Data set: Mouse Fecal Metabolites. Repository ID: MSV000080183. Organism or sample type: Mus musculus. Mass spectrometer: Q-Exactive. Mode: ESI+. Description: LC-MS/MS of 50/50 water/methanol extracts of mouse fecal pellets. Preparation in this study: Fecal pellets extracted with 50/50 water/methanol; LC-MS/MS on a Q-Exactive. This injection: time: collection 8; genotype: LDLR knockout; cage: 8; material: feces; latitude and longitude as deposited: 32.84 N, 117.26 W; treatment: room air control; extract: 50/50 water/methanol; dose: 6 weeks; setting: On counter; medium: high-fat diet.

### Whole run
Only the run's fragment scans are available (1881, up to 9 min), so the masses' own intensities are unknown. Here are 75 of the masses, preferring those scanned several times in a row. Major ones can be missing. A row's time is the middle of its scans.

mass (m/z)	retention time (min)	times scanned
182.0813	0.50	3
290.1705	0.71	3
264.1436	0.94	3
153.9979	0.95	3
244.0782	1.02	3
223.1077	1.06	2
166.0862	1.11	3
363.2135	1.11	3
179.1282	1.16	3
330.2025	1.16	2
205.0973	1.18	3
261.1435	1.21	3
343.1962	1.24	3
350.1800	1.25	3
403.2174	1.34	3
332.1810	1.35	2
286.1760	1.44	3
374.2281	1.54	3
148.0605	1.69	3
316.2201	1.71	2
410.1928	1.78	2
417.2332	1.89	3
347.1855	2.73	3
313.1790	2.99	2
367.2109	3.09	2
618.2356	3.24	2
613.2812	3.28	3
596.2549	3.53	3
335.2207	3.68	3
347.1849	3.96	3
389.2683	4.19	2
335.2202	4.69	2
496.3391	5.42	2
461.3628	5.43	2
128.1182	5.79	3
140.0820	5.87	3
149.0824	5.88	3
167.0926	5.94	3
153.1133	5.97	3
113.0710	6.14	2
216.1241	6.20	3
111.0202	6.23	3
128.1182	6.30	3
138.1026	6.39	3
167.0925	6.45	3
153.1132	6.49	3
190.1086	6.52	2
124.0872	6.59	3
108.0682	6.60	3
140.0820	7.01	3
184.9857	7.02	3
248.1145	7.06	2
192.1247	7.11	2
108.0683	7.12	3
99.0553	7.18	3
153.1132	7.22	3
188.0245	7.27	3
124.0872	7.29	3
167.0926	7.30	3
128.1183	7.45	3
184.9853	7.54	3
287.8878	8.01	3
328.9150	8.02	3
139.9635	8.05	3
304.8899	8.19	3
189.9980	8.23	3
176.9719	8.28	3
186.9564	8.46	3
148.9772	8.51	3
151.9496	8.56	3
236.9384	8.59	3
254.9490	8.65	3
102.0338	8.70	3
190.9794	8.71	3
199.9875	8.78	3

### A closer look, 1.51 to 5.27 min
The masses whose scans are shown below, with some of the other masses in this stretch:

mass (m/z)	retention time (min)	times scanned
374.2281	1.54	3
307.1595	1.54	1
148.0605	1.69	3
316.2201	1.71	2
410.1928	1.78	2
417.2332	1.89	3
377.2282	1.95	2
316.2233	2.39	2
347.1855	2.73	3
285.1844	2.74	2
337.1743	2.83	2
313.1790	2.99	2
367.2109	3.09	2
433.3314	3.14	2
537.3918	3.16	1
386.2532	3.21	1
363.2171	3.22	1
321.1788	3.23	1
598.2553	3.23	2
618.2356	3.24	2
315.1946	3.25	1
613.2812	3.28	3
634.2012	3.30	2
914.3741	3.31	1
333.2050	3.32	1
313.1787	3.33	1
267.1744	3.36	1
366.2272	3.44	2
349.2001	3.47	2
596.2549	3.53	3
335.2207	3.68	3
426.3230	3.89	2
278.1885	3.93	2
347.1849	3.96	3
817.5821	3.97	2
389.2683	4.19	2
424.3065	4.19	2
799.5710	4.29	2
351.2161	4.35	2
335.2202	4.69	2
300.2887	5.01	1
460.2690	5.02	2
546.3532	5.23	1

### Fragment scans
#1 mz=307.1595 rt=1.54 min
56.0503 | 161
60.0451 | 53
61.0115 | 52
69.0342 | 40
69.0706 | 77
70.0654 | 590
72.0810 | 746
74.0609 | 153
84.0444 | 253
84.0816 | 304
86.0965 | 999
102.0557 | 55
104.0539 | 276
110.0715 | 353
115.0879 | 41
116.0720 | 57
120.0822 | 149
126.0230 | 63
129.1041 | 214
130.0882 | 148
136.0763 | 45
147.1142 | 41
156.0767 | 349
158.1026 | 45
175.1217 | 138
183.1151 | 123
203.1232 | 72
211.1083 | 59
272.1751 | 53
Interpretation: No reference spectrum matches. No confident formula. Fragments with one fitting formula: 102.0557 C4H8NO2+, 86.0965 C5H12N+, 84.0816 C5H10N+, 84.0444 C4H6NO+, 74.0609 C3H8NO+, 72.0810 C4H10N+, 70.0654 C4H8N+, 69.0706 C5H9+, 60.0451 C2H6NO+, 56.0503 C3H6N+. Possible markers: 86.0965 (leucine or isoleucine immonium), 84.0816 (lysine or pipecolate immonium), 84.0444 (glutamate or glutamine fragment).

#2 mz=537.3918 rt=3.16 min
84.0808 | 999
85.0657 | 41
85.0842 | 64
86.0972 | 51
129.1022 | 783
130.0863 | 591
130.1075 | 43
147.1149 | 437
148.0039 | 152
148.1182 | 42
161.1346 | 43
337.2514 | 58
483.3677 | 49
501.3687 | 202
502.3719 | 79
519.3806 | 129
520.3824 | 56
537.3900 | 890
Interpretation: Ion C30H53N2O6+, likely [M+H]+ of C30H52N2O6; structure open. (p = 0.98). Likely class: Steroids and steroid derivatives.
Possible structures for C30H52N2O6 [M+H]+ (probability):
- Lys-bMCA, CC(CCC(=O)NC(CCCCN)C(=O)O)C1CCC2C3C(O)C(O)C4CC(O)CCC4(C)C3CCC12C (in silico) 7%
- Lys-CA, CC(CCC(=O)NC(CCCCN)C(=O)O)C1CCC2C3C(O)CC4CC(O)CCC4(C)C3CC(O)C12C 5%
- other 88%
Peak formulas, by exact mass:
- 84.0808: C5H10N+
- 85.0657: C5H9O+
- 86.0972: C5H12N+
- 129.1022: C6H13N2O+
- 130.0863: C6H12NO2+
- 483.3677: C28H51O6+ loss of C2H2N2
- 501.3687: C30H49N2O4+ loss of 2 H2O
- 519.3806: C30H51N2O5+ loss of H2O
- 537.3900: C30H53N2O6+ (precursor)

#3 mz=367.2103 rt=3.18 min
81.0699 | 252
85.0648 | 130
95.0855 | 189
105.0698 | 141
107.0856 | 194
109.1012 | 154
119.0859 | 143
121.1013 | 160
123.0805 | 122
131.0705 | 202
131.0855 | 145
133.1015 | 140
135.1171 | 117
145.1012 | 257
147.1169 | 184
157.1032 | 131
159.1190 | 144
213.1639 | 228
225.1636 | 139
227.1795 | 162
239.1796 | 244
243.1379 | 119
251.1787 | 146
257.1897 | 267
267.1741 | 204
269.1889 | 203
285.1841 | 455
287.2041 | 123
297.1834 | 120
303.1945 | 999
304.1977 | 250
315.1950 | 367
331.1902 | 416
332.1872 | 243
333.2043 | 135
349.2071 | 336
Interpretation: The ion is C20H31O6+. (p = 1.00).
Peak formulas, by exact mass:
- 81.0699: C6H9+
- 85.0648: C5H9O+
- 95.0855: C7H11+
- 105.0698: C8H9+
- 107.0856: C8H11+
- 109.1012: C8H13+
- 119.0859: C9H11+
- 121.1013: C9H13+
- 123.0805: C8H11O+
- 131.0705: C6H11O3+
- 131.0855: C10H11+
- 133.1015: C10H13+
- 135.1171: C10H15+
- 145.1012: C11H13+
- 147.1169: C11H15+
- 213.1639: C16H21+
- 225.1636: C17H21+
- 227.1795: C17H23+
- 239.1796: C18H23+
- 251.1787: C19H23+
- 257.1897: C18H25O+
- 267.1741: C19H23O+
- 269.1889: C19H25O+
- 285.1841: C19H25O2+
- 303.1945: C19H27O3+ loss of CH2O2 + H2O
- 331.1902: C20H27O4+ loss of 2 H2O

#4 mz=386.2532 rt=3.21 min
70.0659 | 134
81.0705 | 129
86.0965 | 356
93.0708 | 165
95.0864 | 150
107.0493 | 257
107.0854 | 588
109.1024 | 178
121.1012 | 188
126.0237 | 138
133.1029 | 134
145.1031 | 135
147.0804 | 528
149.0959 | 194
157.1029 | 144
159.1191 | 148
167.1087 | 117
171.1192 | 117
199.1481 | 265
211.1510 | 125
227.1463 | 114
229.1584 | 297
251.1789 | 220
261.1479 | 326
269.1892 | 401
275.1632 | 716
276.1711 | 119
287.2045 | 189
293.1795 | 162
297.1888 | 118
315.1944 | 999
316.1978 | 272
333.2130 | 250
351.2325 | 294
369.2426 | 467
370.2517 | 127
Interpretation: The ion is C20H36NO6+. (p = 0.98). Likely class: Prenol lipids.
Peak formulas, by exact mass:
- 81.0705: C6H9+
- 93.0708: C7H9+
- 95.0864: C7H11+
- 107.0493: C7H7O+
- 107.0854: C8H11+
- 121.1012: C9H13+
- 147.0804: C10H11O+
- 149.0959: C10H13O+
- 199.1481: C15H19+
- 251.1789: C19H23+
- 269.1892: C19H25O+
- 275.1632: C17H23O3+
- 276.1711: C17H24O3+•
- 315.1944: C20H27O3+

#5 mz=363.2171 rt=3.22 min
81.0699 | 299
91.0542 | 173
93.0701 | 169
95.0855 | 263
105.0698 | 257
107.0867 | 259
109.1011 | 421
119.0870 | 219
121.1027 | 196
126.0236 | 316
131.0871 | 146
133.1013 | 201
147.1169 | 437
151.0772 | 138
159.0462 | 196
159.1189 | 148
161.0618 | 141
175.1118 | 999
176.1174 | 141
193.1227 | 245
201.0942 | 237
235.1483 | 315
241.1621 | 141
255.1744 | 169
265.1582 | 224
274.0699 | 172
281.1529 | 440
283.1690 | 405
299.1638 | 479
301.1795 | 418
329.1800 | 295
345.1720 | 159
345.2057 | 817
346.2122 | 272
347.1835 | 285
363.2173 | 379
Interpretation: The ion is C21H31O5+. (p = 0.99).
Peak formulas, by exact mass:
- 81.0699: C6H9+
- 91.0542: C7H7+
- 93.0701: C7H9+
- 95.0855: C7H11+
- 105.0698: C8H9+
- 109.1011: C8H13+
- 133.1013: C10H13+
- 147.1169: C11H15+
- 175.1118: C12H15O+
- 193.1227: C12H17O2+
- 235.1483: C18H19+
- 255.1744: C18H23O+
- 265.1582: C19H21O+
- 281.1529: C19H21O2+
- 283.1690: C19H23O2+
- 299.1638: C19H23O3+
- 301.1795: C19H25O3+ loss of C2H6O2
- 345.2057: C21H29O4+ loss of H2O
- 346.2122: C21H30O4+•
- 347.1835: C20H27O5+ loss of CH4
- 363.2173: C21H31O5+ (precursor)

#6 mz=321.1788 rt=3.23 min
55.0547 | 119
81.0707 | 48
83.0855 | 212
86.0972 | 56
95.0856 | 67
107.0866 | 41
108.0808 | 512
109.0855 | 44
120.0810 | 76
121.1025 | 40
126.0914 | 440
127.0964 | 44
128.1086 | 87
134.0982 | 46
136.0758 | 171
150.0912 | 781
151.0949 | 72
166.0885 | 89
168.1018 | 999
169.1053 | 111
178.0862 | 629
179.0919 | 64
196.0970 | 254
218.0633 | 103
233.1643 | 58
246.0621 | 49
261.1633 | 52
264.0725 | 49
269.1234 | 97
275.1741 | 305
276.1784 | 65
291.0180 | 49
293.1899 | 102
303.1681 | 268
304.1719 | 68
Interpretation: Ion C17H25N2O4+, likely [M+H]+ of C17H24N2O4; structure open. (p = 0.91).
Peak formulas, by exact mass:
- 55.0547: C4H7+
- 81.0707: C6H9+
- 83.0855: C6H11+
- 86.0972: C5H12N+
- 95.0856: C7H11+
- 107.0866: C8H11+
- 108.0808: C7H10N+
- 120.0810: C8H10N+
- 126.0914: C7H12NO+
- 136.0758: C8H10NO+
- 150.0912: C9H12NO+
- 168.1018: C9H14NO2+
- 178.0862: C10H12NO2+
- 196.0970: C10H14NO3+
- 233.1643: C14H21N2O+ loss of C3H4O3
- 275.1741: C16H23N2O2+ loss of CH2O2

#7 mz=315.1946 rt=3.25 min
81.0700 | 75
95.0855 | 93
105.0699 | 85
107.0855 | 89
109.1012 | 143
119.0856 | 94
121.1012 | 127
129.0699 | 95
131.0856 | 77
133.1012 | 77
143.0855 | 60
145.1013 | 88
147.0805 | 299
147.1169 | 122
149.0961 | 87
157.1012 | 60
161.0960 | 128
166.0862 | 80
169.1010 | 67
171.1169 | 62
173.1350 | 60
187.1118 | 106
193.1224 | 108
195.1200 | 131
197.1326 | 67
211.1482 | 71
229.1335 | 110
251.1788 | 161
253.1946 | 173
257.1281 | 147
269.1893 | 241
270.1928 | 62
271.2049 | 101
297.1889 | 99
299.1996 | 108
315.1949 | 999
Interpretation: The ion is C20H27O3+. (p = 1.00). Likely class: Prenol lipids.
Peak formulas, by exact mass:
- 81.0700: C6H9+
- 95.0855: C7H11+
- 105.0699: C8H9+
- 107.0855: C8H11+
- 109.1012: C8H13+
- 119.0856: C9H11+
- 121.1012: C9H13+
- 129.0699: C10H9+
- 131.0856: C10H11+
- 133.1012: C10H13+
- 143.0855: C11H11+
- 145.1013: C11H13+
- 147.0805: C10H11O+
- 147.1169: C11H15+
- 149.0961: C10H13O+
- 157.1012: C12H13+
- 161.0960: C11H13O+
- 169.1010: C13H13+
- 171.1169: C13H15+
- 187.1118: C13H15O+
- 193.1224: C12H17O2+
- 197.1326: C15H17+
- 211.1482: C16H19+
- 251.1788: C19H23+ loss of CH2O2 + H2O
- 253.1946: C19H25+ loss of CH2O3
- 269.1893: C19H25O+ loss of CH2O2
- 271.2049: C19H27O+ loss of CO2
- 315.1949: C20H27O3+ (precursor)

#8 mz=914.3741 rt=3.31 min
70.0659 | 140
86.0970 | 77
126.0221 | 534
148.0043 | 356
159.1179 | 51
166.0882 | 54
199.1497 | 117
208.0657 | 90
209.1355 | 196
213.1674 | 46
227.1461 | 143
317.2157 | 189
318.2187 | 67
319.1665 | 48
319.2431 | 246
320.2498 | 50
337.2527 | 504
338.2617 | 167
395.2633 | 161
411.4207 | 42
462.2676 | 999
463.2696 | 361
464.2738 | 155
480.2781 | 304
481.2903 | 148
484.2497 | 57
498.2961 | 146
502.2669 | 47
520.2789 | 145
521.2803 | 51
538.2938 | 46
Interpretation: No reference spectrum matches. No confident formula. Fragments with one fitting formula: 159.1179 C12H15+, 86.0970 C5H12N+, 70.0659 C4H8N+.

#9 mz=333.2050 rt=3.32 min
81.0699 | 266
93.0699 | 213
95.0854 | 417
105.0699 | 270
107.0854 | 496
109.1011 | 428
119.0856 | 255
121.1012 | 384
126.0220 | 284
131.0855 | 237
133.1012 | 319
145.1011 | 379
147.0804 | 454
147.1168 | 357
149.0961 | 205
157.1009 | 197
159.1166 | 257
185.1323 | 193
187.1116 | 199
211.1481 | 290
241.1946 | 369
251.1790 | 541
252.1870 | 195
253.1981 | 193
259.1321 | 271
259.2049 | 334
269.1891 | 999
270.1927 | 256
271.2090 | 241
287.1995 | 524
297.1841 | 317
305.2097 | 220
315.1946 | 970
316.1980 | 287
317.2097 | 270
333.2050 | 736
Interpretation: Ion C20H29O4+, likely [M+H]+ of C20H28O4; structure open. (p = 0.92).
Peak formulas, by exact mass:
- 81.0699: C6H9+
- 93.0699: C7H9+
- 95.0854: C7H11+
- 105.0699: C8H9+
- 107.0854: C8H11+
- 109.1011: C8H13+
- 119.0856: C9H11+
- 121.1012: C9H13+
- 131.0855: C10H11+
- 133.1012: C10H13+
- 145.1011: C11H13+
- 147.0804: C10H11O+
- 147.1168: C11H15+
- 149.0961: C10H13O+
- 157.1009: C12H13+
- 159.1166: C12H15+
- 185.1323: C14H17+
- 187.1116: C13H15O+
- 211.1481: C16H19+
- 241.1946: C18H25+ loss of C2H4O4
- 251.1790: C19H23+
- 252.1870: C19H24+•
- 259.1321: C16H19O3+ loss of C4H10O
- 259.2049: C18H27O+ loss of C2H2O3
- 269.1891: C19H25O+ loss of CH2O2 + H2O
- 287.1995: C19H27O2+ loss of CH2O2
- 297.1841: C20H25O2+ loss of 2 H2O
- 305.2097: C19H29O3+ loss of CO
- 315.1946: C20H27O3+ loss of H2O
- 333.2050: C20H29O4+ (precursor)

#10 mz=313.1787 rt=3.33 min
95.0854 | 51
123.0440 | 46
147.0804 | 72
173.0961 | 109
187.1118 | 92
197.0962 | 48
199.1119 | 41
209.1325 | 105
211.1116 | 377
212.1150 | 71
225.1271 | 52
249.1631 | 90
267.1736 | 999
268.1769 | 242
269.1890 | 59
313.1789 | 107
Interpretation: The ion is C20H25O3+. (p = 1.00).
Peak formulas, by exact mass:
- 95.0854: C7H11+
- 123.0440: C7H7O2+
- 147.0804: C10H11O+
- 173.0961: C12H13O+
- 187.1118: C13H15O+
- 197.0962: C14H13O+
- 199.1119: C14H15O+
- 209.1325: C16H17+
- 211.1116: C15H15O+
- 225.1271: C16H17O+ loss of C4H8O2
- 249.1631: C19H21+ loss of CH2O2 + H2O
- 267.1736: C19H23O+ loss of CH2O2
- 269.1890: C19H25O+ loss of CO2
- 313.1789: C20H25O3+ (precursor)

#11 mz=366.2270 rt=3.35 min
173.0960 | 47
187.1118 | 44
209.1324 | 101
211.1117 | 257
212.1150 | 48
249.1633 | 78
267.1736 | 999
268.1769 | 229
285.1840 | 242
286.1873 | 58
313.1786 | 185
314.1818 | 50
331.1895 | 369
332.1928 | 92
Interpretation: Ion C20H32NO5+, likely [M+NH4]+ of C20H28O5; structure open. (p = 0.95). Likely class: Prenol lipids.
Peak formulas, by exact mass:
- 173.0960: C12H13O+
- 187.1118: C13H15O+
- 249.1633: C19H21+
- 267.1736: C19H23O+
- 285.1840: C19H25O2+
- 313.1786: C20H25O3+ loss of 2 H2O + NH3
- 331.1895: C20H27O4+ loss of H2O + NH3

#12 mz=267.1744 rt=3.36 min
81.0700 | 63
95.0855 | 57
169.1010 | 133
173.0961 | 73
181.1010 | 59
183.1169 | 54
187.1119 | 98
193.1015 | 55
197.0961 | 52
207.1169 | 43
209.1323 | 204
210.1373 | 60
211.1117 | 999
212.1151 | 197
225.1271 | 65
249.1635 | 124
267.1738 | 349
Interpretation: The ion is C19H23O+. (p = 0.99).
Peak formulas, by exact mass:
- 81.0700: C6H9+
- 95.0855: C7H11+
- 169.1010: C13H13+ loss of C6H10O
- 173.0961: C12H13O+ loss of C7H10
- 181.1010: C14H13+ loss of C5H10O
- 183.1169: C14H15+ loss of C5H8O
- 187.1119: C13H15O+ loss of C6H8
- 193.1015: C15H13+ loss of C4H10O
- 197.0961: C14H13O+ loss of C5H10
- 207.1169: C16H15+ loss of C3H8O
- 209.1323: C16H17+ loss of C3H6O
- 211.1117: C15H15O+ loss of C4H8
- 225.1271: C16H17O+ loss of C3H6
- 249.1635: C19H21+ loss of H2O
- 267.1738: C19H23O+ (precursor)

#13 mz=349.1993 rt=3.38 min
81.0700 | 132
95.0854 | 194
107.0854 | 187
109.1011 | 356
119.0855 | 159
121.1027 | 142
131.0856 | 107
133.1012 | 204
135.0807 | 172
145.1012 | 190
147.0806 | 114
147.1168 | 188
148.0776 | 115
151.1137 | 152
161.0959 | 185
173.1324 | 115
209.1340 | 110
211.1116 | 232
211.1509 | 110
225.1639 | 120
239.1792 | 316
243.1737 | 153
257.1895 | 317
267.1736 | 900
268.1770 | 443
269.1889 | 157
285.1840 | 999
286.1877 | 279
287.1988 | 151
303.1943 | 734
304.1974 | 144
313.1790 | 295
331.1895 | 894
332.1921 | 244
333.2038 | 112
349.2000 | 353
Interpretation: Ion C20H29O5+, likely [M+H]+ of C20H28O5; structure open. (p = 0.98). Likely class: Prenol lipids.
Peak formulas, by exact mass:
- 81.0700: C6H9+
- 95.0854: C7H11+
- 107.0854: C8H11+
- 109.1011: C8H13+
- 119.0855: C9H11+
- 131.0856: C10H11+
- 133.1012: C10H13+
- 135.0807: C9H11O+
- 145.1012: C11H13+
- 147.0806: C10H11O+
- 147.1168: C11H15+
- 161.0959: C11H13O+
- 173.1324: C13H17+
- 225.1639: C17H21+
- 239.1792: C18H23+
- 243.1737: C17H23O+
- 257.1895: C18H25O+ loss of C2H4O4
- 267.1736: C19H23O+
- 269.1889: C19H25O+ loss of CH4O4
- 285.1840: C19H25O2+ loss of CH2O2 + H2O
- 287.1988: C19H27O2+ loss of CH2O3
- 303.1943: C19H27O3+ loss of CH2O2
- 313.1790: C20H25O3+ loss of 2 H2O
- 331.1895: C20H27O4+ loss of H2O
- 349.2000: C20H29O5+ (precursor)

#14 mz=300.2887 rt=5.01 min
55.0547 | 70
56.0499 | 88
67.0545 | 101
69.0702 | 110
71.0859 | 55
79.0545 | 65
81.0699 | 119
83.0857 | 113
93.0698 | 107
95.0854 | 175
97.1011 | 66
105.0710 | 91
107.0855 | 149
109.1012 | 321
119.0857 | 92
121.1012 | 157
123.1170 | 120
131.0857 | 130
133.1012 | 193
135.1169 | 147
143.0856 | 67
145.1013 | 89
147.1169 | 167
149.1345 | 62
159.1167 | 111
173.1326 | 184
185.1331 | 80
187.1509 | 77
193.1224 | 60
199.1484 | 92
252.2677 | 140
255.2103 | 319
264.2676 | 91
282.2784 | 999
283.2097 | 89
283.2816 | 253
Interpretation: Likely the lipid SPB 18:1;O2 (C18H37NO2, [M+H]+). (p = 0.82).
Peak formulas, by exact mass:
- 55.0547: C4H7+
- 56.0499: C3H6N+
- 67.0545: C5H7+
- 69.0702: C5H9+
- 71.0859: C5H11+
- 79.0545: C6H7+
- 81.0699: C6H9+
- 83.0857: C6H11+
- 93.0698: C7H9+
- 95.0854: C7H11+
- 97.1011: C7H13+
- 107.0855: C8H11+
- 109.1012: C8H13+
- 119.0857: C9H11+
- 121.1012: C9H13+
- 123.1170: C9H15+
- 133.1012: C10H13+
- 135.1169: C10H15+
- 147.1169: C11H15+
- 252.2677: C17H34N+ loss of CH4O2
- 264.2676: C18H34N+ loss of 2 H2O
- 282.2784: C18H36NO+ loss of H2O

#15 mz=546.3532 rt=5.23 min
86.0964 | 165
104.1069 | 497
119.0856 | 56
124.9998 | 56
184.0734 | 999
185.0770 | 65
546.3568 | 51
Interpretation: Likely the lipid LPC 20:3 (C28H52NO7P, [M+H]+). (p = 0.72).
Peak formulas, by exact mass:
- 86.0964: C5H12N+
- 104.1069: C5H14NO+
- 119.0856: C9H11+
- 124.9998: C2H6O4P+
- 184.0734: C5H15NO4P+
- 546.3568: C28H53NO7P+ (precursor)

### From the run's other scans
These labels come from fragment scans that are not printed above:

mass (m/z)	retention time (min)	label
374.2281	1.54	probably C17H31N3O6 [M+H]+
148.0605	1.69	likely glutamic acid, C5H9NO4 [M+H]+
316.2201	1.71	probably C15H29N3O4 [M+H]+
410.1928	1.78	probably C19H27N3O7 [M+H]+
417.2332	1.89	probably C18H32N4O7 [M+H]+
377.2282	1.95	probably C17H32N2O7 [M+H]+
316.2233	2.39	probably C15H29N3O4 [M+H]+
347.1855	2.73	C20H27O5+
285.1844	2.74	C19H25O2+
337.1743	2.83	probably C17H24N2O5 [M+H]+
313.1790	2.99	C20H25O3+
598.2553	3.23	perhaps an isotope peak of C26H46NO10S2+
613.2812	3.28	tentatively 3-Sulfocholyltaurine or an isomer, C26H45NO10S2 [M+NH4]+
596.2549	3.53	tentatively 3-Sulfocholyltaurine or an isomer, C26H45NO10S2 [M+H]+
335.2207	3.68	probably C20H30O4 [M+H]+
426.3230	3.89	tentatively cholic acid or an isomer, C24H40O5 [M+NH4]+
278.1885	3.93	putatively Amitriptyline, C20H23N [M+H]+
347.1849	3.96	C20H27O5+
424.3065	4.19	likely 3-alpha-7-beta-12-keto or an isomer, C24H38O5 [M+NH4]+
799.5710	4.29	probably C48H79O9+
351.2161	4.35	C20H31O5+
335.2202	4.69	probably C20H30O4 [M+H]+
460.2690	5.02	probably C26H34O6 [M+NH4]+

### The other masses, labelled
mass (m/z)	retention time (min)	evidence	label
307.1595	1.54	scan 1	unknown
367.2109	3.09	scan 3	C20H31O6+
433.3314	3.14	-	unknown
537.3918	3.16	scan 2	probably C30H52N2O6 [M+H]+
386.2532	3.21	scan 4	C20H36NO6+
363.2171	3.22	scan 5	C21H31O5+
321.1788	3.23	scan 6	probably C17H24N2O4 [M+H]+
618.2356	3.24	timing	probably [M+Na]+ of the molecule that gives 613.2812 (tentatively 3-Sulfocholyltaurine or an isomer)
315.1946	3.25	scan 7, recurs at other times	C20H27O3+ (perhaps background, or a peak's tail)
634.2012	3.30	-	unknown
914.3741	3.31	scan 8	unknown
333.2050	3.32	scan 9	probably C20H28O4 [M+H]+
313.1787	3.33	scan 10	C20H25O3+
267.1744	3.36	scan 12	C19H23O+
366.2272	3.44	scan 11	probably C20H28O5 [M+NH4]+
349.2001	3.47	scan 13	probably C20H28O5 [M+H]+
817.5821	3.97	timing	probably [2M+H]+ of the molecule that gives 426.3230 (tentatively cholic acid or an isomer)
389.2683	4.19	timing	probably [M+H-H2O]+ of the molecule that gives 424.3065 (likely 3-alpha-7-beta-12-keto or an isomer)
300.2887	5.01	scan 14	likely SPB 18:1;O2, C18H37NO2 [M+H]+
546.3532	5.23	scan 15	likely LPC 20:3, C28H52NO7P [M+H]+

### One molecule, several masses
- At 3.28 min, 2 masses probably come from one molecule, tentatively 3-Sulfocholyltaurine or an isomer (C26H45NO10S2): 613.2812 [M+NH4]+ and 618.2356 [M+Na]+.
- At 3.89 min, 2 masses probably come from one molecule, tentatively cholic acid or an isomer (C24H40O5): 426.3230 [M+NH4]+ and 817.5821 [2M+H]+.
- At 4.19 min, 2 masses probably come from one molecule, likely 3-alpha-7-beta-12-keto or an isomer (C24H38O5): 424.3065 [M+NH4]+ and 389.2683 [M+H-H2O]+.